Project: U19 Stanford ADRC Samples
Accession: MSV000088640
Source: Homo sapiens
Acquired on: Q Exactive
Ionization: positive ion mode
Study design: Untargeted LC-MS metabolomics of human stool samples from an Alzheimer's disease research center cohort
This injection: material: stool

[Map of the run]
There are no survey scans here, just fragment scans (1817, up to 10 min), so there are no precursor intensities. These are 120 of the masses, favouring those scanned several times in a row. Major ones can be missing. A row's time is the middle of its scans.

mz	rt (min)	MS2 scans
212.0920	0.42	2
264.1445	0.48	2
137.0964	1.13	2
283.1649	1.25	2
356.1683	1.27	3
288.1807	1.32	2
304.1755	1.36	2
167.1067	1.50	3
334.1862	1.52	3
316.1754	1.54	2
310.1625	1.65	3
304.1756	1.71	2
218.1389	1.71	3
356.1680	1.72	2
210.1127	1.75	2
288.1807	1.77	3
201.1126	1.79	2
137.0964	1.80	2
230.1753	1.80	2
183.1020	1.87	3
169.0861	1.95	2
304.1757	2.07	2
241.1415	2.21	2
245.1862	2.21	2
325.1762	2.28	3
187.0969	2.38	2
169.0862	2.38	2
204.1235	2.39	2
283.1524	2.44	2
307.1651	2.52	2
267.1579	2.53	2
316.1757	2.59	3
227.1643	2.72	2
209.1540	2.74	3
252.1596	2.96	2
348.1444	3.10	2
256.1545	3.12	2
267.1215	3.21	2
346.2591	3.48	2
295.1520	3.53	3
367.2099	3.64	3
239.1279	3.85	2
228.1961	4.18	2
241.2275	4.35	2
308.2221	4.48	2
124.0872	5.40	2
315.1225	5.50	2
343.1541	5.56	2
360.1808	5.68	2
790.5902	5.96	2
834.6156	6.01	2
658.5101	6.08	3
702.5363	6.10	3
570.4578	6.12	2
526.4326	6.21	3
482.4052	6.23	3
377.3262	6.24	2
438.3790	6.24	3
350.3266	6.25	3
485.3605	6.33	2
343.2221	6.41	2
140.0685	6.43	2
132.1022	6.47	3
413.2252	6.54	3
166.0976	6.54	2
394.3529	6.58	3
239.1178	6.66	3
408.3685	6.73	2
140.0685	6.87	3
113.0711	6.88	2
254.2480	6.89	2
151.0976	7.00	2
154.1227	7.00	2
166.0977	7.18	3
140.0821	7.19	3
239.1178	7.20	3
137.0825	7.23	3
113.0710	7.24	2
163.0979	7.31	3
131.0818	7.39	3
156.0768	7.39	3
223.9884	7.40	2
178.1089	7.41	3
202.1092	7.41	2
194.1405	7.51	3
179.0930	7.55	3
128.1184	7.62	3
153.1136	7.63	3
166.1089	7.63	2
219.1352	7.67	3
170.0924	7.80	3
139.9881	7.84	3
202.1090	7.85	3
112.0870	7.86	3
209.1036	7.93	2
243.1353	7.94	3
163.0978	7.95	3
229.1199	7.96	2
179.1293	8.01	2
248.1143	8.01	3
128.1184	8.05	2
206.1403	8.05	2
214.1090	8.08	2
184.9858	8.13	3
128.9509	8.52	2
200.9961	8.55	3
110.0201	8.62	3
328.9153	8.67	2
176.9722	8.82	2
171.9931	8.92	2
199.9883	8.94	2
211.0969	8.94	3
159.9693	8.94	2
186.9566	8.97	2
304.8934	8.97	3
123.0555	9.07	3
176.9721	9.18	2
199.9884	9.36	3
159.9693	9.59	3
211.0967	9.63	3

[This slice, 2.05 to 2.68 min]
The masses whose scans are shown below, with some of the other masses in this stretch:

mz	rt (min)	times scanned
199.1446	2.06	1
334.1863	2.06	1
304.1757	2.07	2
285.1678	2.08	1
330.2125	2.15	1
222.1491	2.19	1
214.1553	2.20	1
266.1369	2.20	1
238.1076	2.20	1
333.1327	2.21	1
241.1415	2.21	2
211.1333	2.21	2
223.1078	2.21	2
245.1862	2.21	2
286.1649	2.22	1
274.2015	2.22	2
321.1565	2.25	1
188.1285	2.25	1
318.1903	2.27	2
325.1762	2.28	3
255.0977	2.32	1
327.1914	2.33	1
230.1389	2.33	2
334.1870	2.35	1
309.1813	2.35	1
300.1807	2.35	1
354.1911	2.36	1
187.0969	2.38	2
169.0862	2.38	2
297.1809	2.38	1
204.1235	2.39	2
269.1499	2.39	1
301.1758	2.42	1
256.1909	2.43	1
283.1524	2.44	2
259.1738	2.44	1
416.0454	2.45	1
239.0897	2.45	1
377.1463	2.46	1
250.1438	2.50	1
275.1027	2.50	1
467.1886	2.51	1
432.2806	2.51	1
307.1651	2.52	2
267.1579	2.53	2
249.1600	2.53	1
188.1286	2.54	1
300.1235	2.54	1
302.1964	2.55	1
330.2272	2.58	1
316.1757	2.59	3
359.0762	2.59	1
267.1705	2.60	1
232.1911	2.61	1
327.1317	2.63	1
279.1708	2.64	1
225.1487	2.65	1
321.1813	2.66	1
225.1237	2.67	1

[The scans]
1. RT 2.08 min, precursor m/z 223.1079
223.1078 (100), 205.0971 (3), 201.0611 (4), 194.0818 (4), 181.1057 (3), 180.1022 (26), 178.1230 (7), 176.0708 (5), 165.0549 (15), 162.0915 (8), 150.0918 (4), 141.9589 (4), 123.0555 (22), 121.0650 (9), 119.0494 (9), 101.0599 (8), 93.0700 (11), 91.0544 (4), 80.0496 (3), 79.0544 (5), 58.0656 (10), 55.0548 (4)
Ion formula C11H15N2O3+; adduct and structure open.
Peak assignments:
55.0548 = C4H7+
58.0656 = C3H8N+
79.0544 = C6H7+
80.0496 = C5H6N+
91.0544 = C7H7+
93.0700 = C7H9+
101.0599 = C5H9O2+
119.0494 = C8H7O+
121.0650 = C8H9O+
123.0555 = C6H7N2O+
150.0918 = C9H12NO+ loss of C2H3NO2
162.0915 = C10H12NO+ loss of CH3NO2
165.0549 = C9H9O3+ loss of C2H6N2
176.0708 = C10H10NO2+ loss of CH5NO
180.1022 = C10H14NO2+ loss of HNCO
194.0818 = C10H12NO3+ loss of CH3N
205.0971 = C11H13N2O2+ loss of H2O
223.1078 = C11H15N2O3+ (precursor)

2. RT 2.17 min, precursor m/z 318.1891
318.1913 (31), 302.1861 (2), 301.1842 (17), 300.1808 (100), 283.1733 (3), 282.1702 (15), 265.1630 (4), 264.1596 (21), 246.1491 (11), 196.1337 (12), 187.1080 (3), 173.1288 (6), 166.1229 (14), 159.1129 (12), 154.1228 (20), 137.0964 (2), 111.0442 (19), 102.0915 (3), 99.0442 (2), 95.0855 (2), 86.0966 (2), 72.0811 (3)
Low-mass fragments fit 173.1288 C8H17N2O2+, 166.1229 C10H16NO+, 159.1129 C7H15N2O2+, 154.1228 C9H16NO+, 111.0442 C6H7O2+. Formula: undetermined. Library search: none.

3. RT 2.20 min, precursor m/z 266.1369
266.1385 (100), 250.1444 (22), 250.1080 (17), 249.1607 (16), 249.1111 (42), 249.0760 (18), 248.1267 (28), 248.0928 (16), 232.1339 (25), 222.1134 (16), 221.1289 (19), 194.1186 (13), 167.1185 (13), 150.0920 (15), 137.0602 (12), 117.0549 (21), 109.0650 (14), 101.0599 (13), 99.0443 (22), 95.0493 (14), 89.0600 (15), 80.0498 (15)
Losses from the precursor: NH3 to 249.1111, H2O to 248.1267. Low-mass fragments fit 117.0549 C5H9O3+, 109.0650 C7H9O+, 101.0599 C5H9O2+, 99.0443 C5H7O2+, 95.0493 C6H7O+, 89.0600 C4H9O2+, 80.0498 C5H6N+. Commonly read as 89.0600 (polyethylene glycol unit), though other structures fit. Formula: undetermined. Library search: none.

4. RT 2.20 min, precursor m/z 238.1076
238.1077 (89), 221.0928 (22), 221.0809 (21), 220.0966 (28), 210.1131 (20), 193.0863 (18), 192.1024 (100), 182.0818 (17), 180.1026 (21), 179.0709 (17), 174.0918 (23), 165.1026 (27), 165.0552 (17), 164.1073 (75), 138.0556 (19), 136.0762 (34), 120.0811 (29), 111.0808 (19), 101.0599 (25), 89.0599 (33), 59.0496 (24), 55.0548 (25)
C12H16NO4+; most likely C12H15NO4 as [M+H]+. No structure assigned.
Ranked candidates for C12H15NO4 [M+H]+:
0.20 3-(4-hydroxyphenyl)-2-(propanoylamino)propanoic acid, CCC(=O)NC(Cc1ccc(O)cc1)C(=O)O
0.80 something else
Peak assignments:
55.0548 = C4H7+
59.0496 = C3H7O+
89.0599 = C4H9O2+
101.0599 = C5H9O2+
111.0808 = C7H11O+
120.0811 = C8H10N+
136.0762 = C8H10NO+
138.0556 = C7H8NO2+
164.1073 = C10H14NO+ loss of C2H2O3
165.0552 = C9H9O3+ loss of C3H7NO
174.0918 = C11H12NO+ loss of CH2O2 + H2O
179.0709 = C10H11O3+ loss of C2H5NO
180.1026 = C10H14NO2+ loss of C2H2O2
182.0818 = C9H12NO3+ loss of C3H4O
192.1024 = C11H14NO2+ loss of CH2O2
193.0863 = C11H13O3+ loss of CH3NO
210.1131 = C11H16NO3+ loss of CO
220.0966 = C12H14NO3+ loss of H2O
221.0809 = C12H13O4+ loss of NH3
238.1077 = C12H16NO4+ (precursor)

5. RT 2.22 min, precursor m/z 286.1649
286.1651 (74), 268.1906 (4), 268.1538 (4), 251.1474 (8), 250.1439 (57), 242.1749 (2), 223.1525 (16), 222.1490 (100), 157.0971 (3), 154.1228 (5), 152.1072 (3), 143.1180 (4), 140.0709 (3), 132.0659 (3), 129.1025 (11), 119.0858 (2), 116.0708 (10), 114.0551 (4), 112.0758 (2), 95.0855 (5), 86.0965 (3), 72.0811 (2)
C14H24NO5+; most likely C14H23NO5 as [M+H]+. No structure assigned.
Peak assignments:
95.0855 = C7H11+
116.0708 = C5H10NO2+
154.1228 = C9H16NO+
222.1490 = C13H20NO2+ loss of CH2O2 + H2O
250.1439 = C14H20NO3+ loss of 2 H2O
268.1538 = C14H22NO4+ loss of H2O
286.1651 = C14H24NO5+ (precursor)

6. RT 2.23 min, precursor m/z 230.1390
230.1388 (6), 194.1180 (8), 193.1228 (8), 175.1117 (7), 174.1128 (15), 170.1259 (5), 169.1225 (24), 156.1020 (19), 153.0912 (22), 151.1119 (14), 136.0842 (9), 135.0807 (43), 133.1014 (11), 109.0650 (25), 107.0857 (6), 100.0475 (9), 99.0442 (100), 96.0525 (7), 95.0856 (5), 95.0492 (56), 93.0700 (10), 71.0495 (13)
C11H20NO4+; most likely C11H16O4 as [M+NH4]+. No structure assigned.
Peak assignments:
71.0495 = C4H7O+
93.0700 = C7H9+
95.0492 = C6H7O+
95.0856 = C7H11+
99.0442 = C5H7O2+
107.0857 = C8H11+
109.0650 = C7H9O+
133.1014 = C10H13+
135.0807 = C9H11O+
151.1119 = C10H15O+ loss of CH5NO3
153.0912 = C9H13O2+ loss of C2H7NO2
156.1020 = C8H14NO2+ loss of C3H6O2
169.1225 = C10H17O2+ loss of CH3NO2
174.1128 = C8H16NO3+ loss of C3H4O
194.1180 = C11H16NO2+ loss of 2 H2O
230.1388 = C11H20NO4+ (precursor)

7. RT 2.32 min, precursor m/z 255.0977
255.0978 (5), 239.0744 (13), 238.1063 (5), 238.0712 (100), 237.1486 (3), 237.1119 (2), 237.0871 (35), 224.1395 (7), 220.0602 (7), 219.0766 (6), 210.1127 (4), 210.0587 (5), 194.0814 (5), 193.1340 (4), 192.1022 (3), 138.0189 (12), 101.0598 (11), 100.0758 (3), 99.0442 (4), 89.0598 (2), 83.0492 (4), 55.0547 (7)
Ion formula C11H15N2O5+; adduct and structure open.
Peak assignments:
55.0547 = C4H7+
99.0442 = C5H7O2+
101.0598 = C5H9O2+
138.0189 = C6H4NO3+
194.0814 = C10H12NO3+ loss of CH3NO2
219.0766 = C11H11N2O3+ loss of 2 H2O
220.0602 = C11H10NO4+ loss of H2O + NH3
237.0871 = C11H13N2O4+ loss of H2O
238.0712 = C11H12NO5+ loss of NH3
255.0978 = C11H15N2O5+ (precursor)

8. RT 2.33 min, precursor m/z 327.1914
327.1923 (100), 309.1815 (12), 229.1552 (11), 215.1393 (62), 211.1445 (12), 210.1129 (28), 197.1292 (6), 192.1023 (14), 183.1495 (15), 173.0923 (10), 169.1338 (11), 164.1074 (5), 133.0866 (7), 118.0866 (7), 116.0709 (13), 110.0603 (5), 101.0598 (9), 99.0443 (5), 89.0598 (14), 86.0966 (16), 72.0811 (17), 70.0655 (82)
C16H27N2O5+; most likely C16H26N2O5 as [M+H]+. No structure assigned.
Peak assignments:
70.0655 = C4H8N+
72.0811 = C4H10N+
86.0966 = C5H12N+
89.0598 = C4H9O2+
99.0443 = C5H7O2+
101.0598 = C5H9O2+
110.0603 = C6H8NO+
116.0709 = C5H10NO2+
118.0866 = C5H12NO2+
133.0866 = C6H13O3+
164.1074 = C10H14NO+
169.1338 = C9H17N2O+
173.0923 = C7H13N2O3+
183.1495 = C10H19N2O+
192.1023 = C11H14NO2+
197.1292 = C10H17N2O2+
210.1129 = C11H16NO3+
211.1445 = C11H19N2O2+
215.1393 = C10H19N2O3+
229.1552 = C11H21N2O3+ loss of C5H6O2
309.1815 = C16H25N2O4+ loss of H2O
327.1923 = C16H27N2O5+ (precursor)

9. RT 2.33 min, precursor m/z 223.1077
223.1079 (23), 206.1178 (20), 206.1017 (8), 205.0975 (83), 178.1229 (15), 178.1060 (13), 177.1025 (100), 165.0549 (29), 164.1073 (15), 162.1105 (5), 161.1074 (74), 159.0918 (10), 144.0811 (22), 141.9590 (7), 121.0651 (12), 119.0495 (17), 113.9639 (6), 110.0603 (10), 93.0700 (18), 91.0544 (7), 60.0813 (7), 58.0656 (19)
C11H15N2O3+; most likely C11H14N2O3 as [M+H]+. No structure assigned.
Peak assignments:
58.0656 = C3H8N+
60.0813 = C3H10N+
91.0544 = C7H7+
93.0700 = C7H9+
110.0603 = C6H8NO+
119.0495 = C8H7O+
121.0651 = C8H9O+
144.0811 = C10H10N+ loss of CH5NO3
159.0918 = C10H11N2+ loss of CH2O2 + H2O
161.1074 = C10H13N2+ loss of CH2O3
164.1073 = C10H14NO+ loss of CHNO2
165.0549 = C9H9O3+ loss of C2H6N2
177.1025 = C10H13N2O+ loss of CH2O2
205.0975 = C11H13N2O2+ loss of H2O
223.1079 = C11H15N2O3+ (precursor)

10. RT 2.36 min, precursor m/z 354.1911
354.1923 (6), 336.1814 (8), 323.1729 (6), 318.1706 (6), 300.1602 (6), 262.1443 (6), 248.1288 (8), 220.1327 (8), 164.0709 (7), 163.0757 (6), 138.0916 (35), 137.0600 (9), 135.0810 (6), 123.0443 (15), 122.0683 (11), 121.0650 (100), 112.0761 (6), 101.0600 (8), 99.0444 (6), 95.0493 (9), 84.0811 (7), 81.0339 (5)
Ion formula C18H28NO6+; adduct and structure open. Class: Phenols.
Peak assignments:
81.0339 = C5H5O+
84.0811 = C5H10N+
95.0493 = C6H7O+
99.0444 = C5H7O2+
101.0600 = C5H9O2+
112.0761 = C6H10NO+
121.0650 = C8H9O+
123.0443 = C7H7O2+
135.0810 = C9H11O+
137.0600 = C8H9O2+
138.0916 = C8H12NO+
163.0757 = C10H11O2+
164.0709 = C9H10NO2+
220.1327 = C13H18NO2+
248.1288 = C14H18NO3+
262.1443 = C15H20NO3+ loss of C3H8O3
300.1602 = C18H22NO3+ loss of 3 H2O
318.1706 = C18H24NO4+ loss of 2 H2O
336.1814 = C18H26NO5+ loss of H2O
354.1923 = C18H28NO6+ (precursor)

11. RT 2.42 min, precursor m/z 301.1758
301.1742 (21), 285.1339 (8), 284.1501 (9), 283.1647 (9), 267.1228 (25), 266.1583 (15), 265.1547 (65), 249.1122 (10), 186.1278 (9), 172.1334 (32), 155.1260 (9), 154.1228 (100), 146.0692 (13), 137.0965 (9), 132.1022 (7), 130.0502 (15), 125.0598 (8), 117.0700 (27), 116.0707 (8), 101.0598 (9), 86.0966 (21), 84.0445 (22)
C14H25N2O5+; most likely C14H24N2O5 as [M+H]+. No structure assigned. Class: Carboxylic acids and derivatives.
Ranked candidates for C14H24N2O5 [M+H]+:
0.29 NC(CCC(=O)O)C(=O)NCC1(CC(=O)O)CCCCC1
0.13 NC(CCC(=O)NCC1(CC(=O)O)CCCCC1)C(=O)O (in silico)
0.58 something else
Peak assignments:
84.0445 = C4H6NO+
86.0966 = C5H12N+
101.0598 = C5H9O2+
116.0707 = C5H10NO2+
117.0700 = C9H9+
125.0598 = C7H9O2+
130.0502 = C5H8NO3+
132.1022 = C6H14NO2+
137.0965 = C9H13O+
154.1228 = C9H16NO+
172.1334 = C9H18NO2+
186.1278 = C13H16N+
265.1547 = C14H21N2O3+ loss of 2 H2O
283.1647 = C14H23N2O4+ loss of H2O
284.1501 = C14H22NO5+ loss of NH3
301.1742 = C14H25N2O5+ (precursor)

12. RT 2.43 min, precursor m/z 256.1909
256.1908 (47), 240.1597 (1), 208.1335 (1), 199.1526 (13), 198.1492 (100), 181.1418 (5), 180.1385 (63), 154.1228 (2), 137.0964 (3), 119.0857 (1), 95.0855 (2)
C14H26NO3+; most likely C14H25NO3 as [M+H]+. No structure assigned.
Ranked candidates for C14H25NO3 [M+H]+:
0.19 CC(=O)CC(C)NCC1(CC(=O)O)CCCCC1 (in silico)
0.81 something else
Peak assignments:
180.1385 = C11H18NO+ loss of C3H8O2
198.1492 = C11H20NO2+ loss of C3H6O
256.1908 = C14H26NO3+ (precursor)

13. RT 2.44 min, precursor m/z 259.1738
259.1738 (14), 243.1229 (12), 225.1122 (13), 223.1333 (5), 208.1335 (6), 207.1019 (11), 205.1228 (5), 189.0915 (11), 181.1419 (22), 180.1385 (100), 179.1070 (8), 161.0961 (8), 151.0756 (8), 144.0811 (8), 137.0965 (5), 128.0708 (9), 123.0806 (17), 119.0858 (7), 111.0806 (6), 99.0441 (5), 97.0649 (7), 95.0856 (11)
Low-mass fragments fit 111.0806 C7H11O+, 99.0441 C5H7O2+, 97.0649 C6H9O+, 95.0856 C7H11+. Formula: undetermined. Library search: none.

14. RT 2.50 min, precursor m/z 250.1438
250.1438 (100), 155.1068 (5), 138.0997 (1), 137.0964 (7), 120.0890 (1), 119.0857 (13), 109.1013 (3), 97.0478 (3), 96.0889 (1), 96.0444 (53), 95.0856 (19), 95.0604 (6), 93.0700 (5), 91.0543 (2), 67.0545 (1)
Ion formula C14H20NO3+; adduct and structure open.
Peak assignments:
91.0543 = C7H7+
93.0700 = C7H9+
95.0856 = C7H11+
96.0444 = C5H6NO+
109.1013 = C8H13+
119.0857 = C9H11+
137.0964 = C9H13O+
155.1068 = C9H15O2+ loss of C5H5NO
250.1438 = C14H20NO3+ (precursor)

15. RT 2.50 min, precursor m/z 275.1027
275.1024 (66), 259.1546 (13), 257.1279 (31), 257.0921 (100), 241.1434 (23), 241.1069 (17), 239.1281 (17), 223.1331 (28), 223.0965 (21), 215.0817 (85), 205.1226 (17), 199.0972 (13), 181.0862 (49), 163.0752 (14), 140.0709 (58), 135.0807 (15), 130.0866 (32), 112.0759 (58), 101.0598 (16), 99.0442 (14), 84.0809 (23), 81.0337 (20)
C14H15N2O4+; most likely C14H14N2O4 as [M+H]+. No structure assigned.
Peak assignments:
81.0337 = C5H5O+
84.0809 = C5H10N+
99.0442 = C5H7O2+
101.0598 = C5H9O2+
112.0759 = C6H10NO+
135.0807 = C9H11O+
140.0709 = C7H10NO2+
163.0752 = C10H11O2+
181.0862 = C10H13O3+ loss of C4H2N2O
215.0817 = C12H11N2O2+ loss of C2H4O2
257.0921 = C14H13N2O3+ loss of H2O
275.1024 = C14H15N2O4+ (precursor)

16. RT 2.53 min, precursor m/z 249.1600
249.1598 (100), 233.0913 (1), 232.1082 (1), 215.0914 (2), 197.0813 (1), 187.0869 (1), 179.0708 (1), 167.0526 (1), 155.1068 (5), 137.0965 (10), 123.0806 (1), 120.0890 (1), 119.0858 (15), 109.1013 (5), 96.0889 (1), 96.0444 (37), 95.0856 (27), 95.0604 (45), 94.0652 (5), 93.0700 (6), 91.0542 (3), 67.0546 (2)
C14H21N2O2+; most likely C14H20N2O2 as [M+H]+. No structure assigned.
Peak assignments:
91.0542 = C7H7+
93.0700 = C7H9+
94.0652 = C6H8N+
95.0604 = C5H7N2+
95.0856 = C7H11+
96.0444 = C5H6NO+
109.1013 = C8H13+
119.0858 = C9H11+
137.0965 = C9H13O+
155.1068 = C9H15O2+ loss of C5H6N2
249.1598 = C14H21N2O2+ (precursor)

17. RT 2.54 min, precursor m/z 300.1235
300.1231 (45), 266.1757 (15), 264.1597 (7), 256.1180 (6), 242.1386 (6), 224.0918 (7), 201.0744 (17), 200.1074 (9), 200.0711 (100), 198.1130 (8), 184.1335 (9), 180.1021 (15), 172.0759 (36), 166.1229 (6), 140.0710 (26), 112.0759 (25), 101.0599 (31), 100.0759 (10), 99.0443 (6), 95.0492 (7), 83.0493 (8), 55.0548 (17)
Ion formula probably C17H18NO4+.
Peak assignments:
55.0548 = C4H7+
83.0493 = C5H7O+
95.0492 = C6H7O+
99.0443 = C5H7O2+
100.0759 = C5H10NO+
101.0599 = C5H9O2+
112.0759 = C6H10NO+
140.0710 = C7H10NO2+
172.0759 = C11H10NO+
180.1021 = C10H14NO2+
200.0711 = C12H10NO2+
200.1074 = C13H14NO+
224.0918 = C11H14NO4+ loss of C6H4
300.1231 = C17H18NO4+ (precursor)

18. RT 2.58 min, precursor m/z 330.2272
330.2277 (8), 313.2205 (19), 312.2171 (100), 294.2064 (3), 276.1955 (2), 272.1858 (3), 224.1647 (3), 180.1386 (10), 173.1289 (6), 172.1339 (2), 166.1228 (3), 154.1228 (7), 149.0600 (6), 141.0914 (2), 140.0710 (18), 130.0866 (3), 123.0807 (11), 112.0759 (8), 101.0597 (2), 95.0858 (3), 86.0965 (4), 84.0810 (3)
Ion formula probably C17H32NO5+.
Peak assignments:
112.0759 = C6H10NO+
123.0807 = C8H11O+
140.0710 = C7H10NO2+
149.0600 = C9H9O2+
154.1228 = C9H16NO+
180.1386 = C11H18NO+
312.2171 = C17H30NO4+ loss of H2O
330.2277 = C17H32NO5+ (precursor)

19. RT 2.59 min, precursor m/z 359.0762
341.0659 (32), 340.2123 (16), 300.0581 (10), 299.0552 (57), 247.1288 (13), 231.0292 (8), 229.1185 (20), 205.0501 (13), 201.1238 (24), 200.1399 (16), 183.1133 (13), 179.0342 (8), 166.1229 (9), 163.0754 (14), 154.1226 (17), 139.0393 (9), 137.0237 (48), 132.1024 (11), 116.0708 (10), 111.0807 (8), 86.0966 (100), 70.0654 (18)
Losses from the precursor: H2O to 341.0659, C2H4O2 to 299.0552. Low-mass fragments fit 139.0393 C7H7O3+, 132.1024 C6H14NO2+, 116.0708 C5H10NO2+, 111.0807 C7H11O+, 86.0966 C5H12N+, 70.0654 C4H8N+. Commonly read as 86.0966 (leucine or isoleucine immonium), 70.0654 (proline immonium), though other structures fit. Formula: undetermined. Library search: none.

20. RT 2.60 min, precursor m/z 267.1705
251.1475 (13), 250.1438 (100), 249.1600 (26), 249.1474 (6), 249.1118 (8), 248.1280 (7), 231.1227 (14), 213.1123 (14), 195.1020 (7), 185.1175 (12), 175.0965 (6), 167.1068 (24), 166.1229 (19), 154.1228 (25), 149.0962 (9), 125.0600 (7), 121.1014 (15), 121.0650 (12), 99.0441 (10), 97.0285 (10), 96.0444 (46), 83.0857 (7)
Ion formula probably C14H23N2O3+.
Peak assignments:
83.0857 = C6H11+
96.0444 = C5H6NO+
97.0285 = C5H5O2+
99.0441 = C5H7O2+
121.0650 = C8H9O+
121.1014 = C9H13+
125.0600 = C7H9O2+
149.0962 = C10H13O+
154.1228 = C9H16NO+
166.1229 = C10H16NO+
167.1068 = C10H15O2+
185.1175 = C10H17O3+ loss of C4H6N2
195.1020 = C11H15O3+ loss of C3H8N2
249.1600 = C14H21N2O2+ loss of H2O
250.1438 = C14H20NO3+ loss of NH3

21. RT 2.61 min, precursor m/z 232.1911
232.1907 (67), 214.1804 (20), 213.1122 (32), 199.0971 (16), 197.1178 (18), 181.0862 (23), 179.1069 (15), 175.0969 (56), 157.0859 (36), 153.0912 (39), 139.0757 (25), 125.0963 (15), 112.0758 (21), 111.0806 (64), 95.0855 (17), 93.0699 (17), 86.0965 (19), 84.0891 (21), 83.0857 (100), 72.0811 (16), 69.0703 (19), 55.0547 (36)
Ion formula probably C12H26NO3+.
Peak assignments:
55.0547 = C4H7+
69.0703 = C5H9+
72.0811 = C4H10N+
83.0857 = C6H11+
86.0965 = C5H12N+
93.0699 = C7H9+
95.0855 = C7H11+
111.0806 = C7H11O+
112.0758 = C6H10NO+
125.0963 = C8H13O+
214.1804 = C12H24NO2+ loss of H2O
232.1907 = C12H26NO3+ (precursor)

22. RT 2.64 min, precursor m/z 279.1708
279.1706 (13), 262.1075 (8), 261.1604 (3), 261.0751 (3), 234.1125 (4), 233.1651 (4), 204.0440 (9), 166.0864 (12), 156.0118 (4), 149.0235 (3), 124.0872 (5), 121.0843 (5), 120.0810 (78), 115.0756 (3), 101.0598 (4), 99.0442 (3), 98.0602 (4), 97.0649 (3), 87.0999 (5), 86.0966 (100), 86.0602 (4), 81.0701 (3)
[M+H]+ of C15H22N2O3. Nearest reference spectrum H-Leu-Phe-OH, CC(C)CC(N)C(=O)NC(Cc1ccccc1)C(=O)O; the fit is partial, so an isomer is as likely.
Peak assignments:
81.0701 = C6H9+
86.0966 = C5H12N+
97.0649 = C6H9O+
120.0810 = C8H10N+
149.0235 = C8H5O3+
166.0864 = C9H12NO2+
279.1706 = C15H23N2O3+ (precursor)

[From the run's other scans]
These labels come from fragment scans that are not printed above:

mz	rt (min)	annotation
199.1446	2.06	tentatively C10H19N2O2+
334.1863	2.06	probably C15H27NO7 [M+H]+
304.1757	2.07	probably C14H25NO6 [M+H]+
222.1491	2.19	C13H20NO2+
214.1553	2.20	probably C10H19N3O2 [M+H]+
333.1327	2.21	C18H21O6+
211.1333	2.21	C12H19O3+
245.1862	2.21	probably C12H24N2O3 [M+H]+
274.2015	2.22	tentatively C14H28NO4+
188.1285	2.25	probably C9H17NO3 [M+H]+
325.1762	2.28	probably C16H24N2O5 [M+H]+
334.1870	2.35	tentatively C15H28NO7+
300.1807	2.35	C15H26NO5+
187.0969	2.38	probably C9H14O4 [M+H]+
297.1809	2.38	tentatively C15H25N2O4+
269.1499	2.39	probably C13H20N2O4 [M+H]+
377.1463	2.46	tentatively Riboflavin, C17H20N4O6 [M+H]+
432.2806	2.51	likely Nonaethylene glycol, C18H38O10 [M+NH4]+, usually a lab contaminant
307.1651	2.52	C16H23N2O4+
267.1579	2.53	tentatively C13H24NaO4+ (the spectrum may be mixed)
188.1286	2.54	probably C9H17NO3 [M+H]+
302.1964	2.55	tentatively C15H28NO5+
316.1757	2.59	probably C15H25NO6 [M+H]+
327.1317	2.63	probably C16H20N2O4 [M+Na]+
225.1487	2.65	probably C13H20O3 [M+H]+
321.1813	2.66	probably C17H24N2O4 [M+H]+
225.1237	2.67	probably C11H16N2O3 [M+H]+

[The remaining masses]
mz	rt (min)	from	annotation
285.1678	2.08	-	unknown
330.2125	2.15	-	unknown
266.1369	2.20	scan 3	unknown
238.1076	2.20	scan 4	probably C12H15NO4 [M+H]+
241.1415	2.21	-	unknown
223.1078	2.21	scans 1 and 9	probably C11H14N2O3 [M+H]+
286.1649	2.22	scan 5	probably C14H23NO5 [M+H]+
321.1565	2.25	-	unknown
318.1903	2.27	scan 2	unknown
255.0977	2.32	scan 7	C11H15N2O5+
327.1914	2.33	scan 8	probably C16H26N2O5 [M+H]+
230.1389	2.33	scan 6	probably C11H16O4 [M+NH4]+
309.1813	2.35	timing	probably [M+H-H2O]+ of the molecule that gives 327.1914 (C16H26N2O5)
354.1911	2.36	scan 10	C18H28NO6+
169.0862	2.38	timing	probably [M+H-H2O]+ of the molecule that gives 187.0969 (C9H14O4)
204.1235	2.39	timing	probably [M+NH4]+ of the molecule that gives 187.0969 (C9H14O4)
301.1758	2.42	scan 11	probably C14H24N2O5 [M+H]+
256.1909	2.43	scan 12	probably C14H25NO3 [M+H]+
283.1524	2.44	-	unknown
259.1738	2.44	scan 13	unknown
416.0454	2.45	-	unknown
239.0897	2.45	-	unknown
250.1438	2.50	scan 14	C14H20NO3+
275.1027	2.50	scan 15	probably C14H14N2O4 [M+H]+
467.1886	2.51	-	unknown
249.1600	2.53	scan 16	probably C14H20N2O2 [M+H]+
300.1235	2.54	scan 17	tentatively C17H18NO4+
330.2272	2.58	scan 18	tentatively C17H32NO5+
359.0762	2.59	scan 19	unknown
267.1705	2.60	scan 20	tentatively C14H23N2O3+
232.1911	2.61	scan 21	tentatively C12H26NO3+
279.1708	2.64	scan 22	tentatively H-Leu-Phe-OH or an isomer, C15H22N2O3 [M+H]+

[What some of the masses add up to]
- At 2.33 min, 2 masses probably come from one molecule, C16H26N2O5: 327.1914 [M+H]+ and 309.1813 [M+H-H2O]+.
- At 2.38 min, 3 masses probably come from one molecule, C9H14O4: 187.0969 [M+H]+, 204.1235 [M+NH4]+ and 169.0862 [M+H-H2O]+.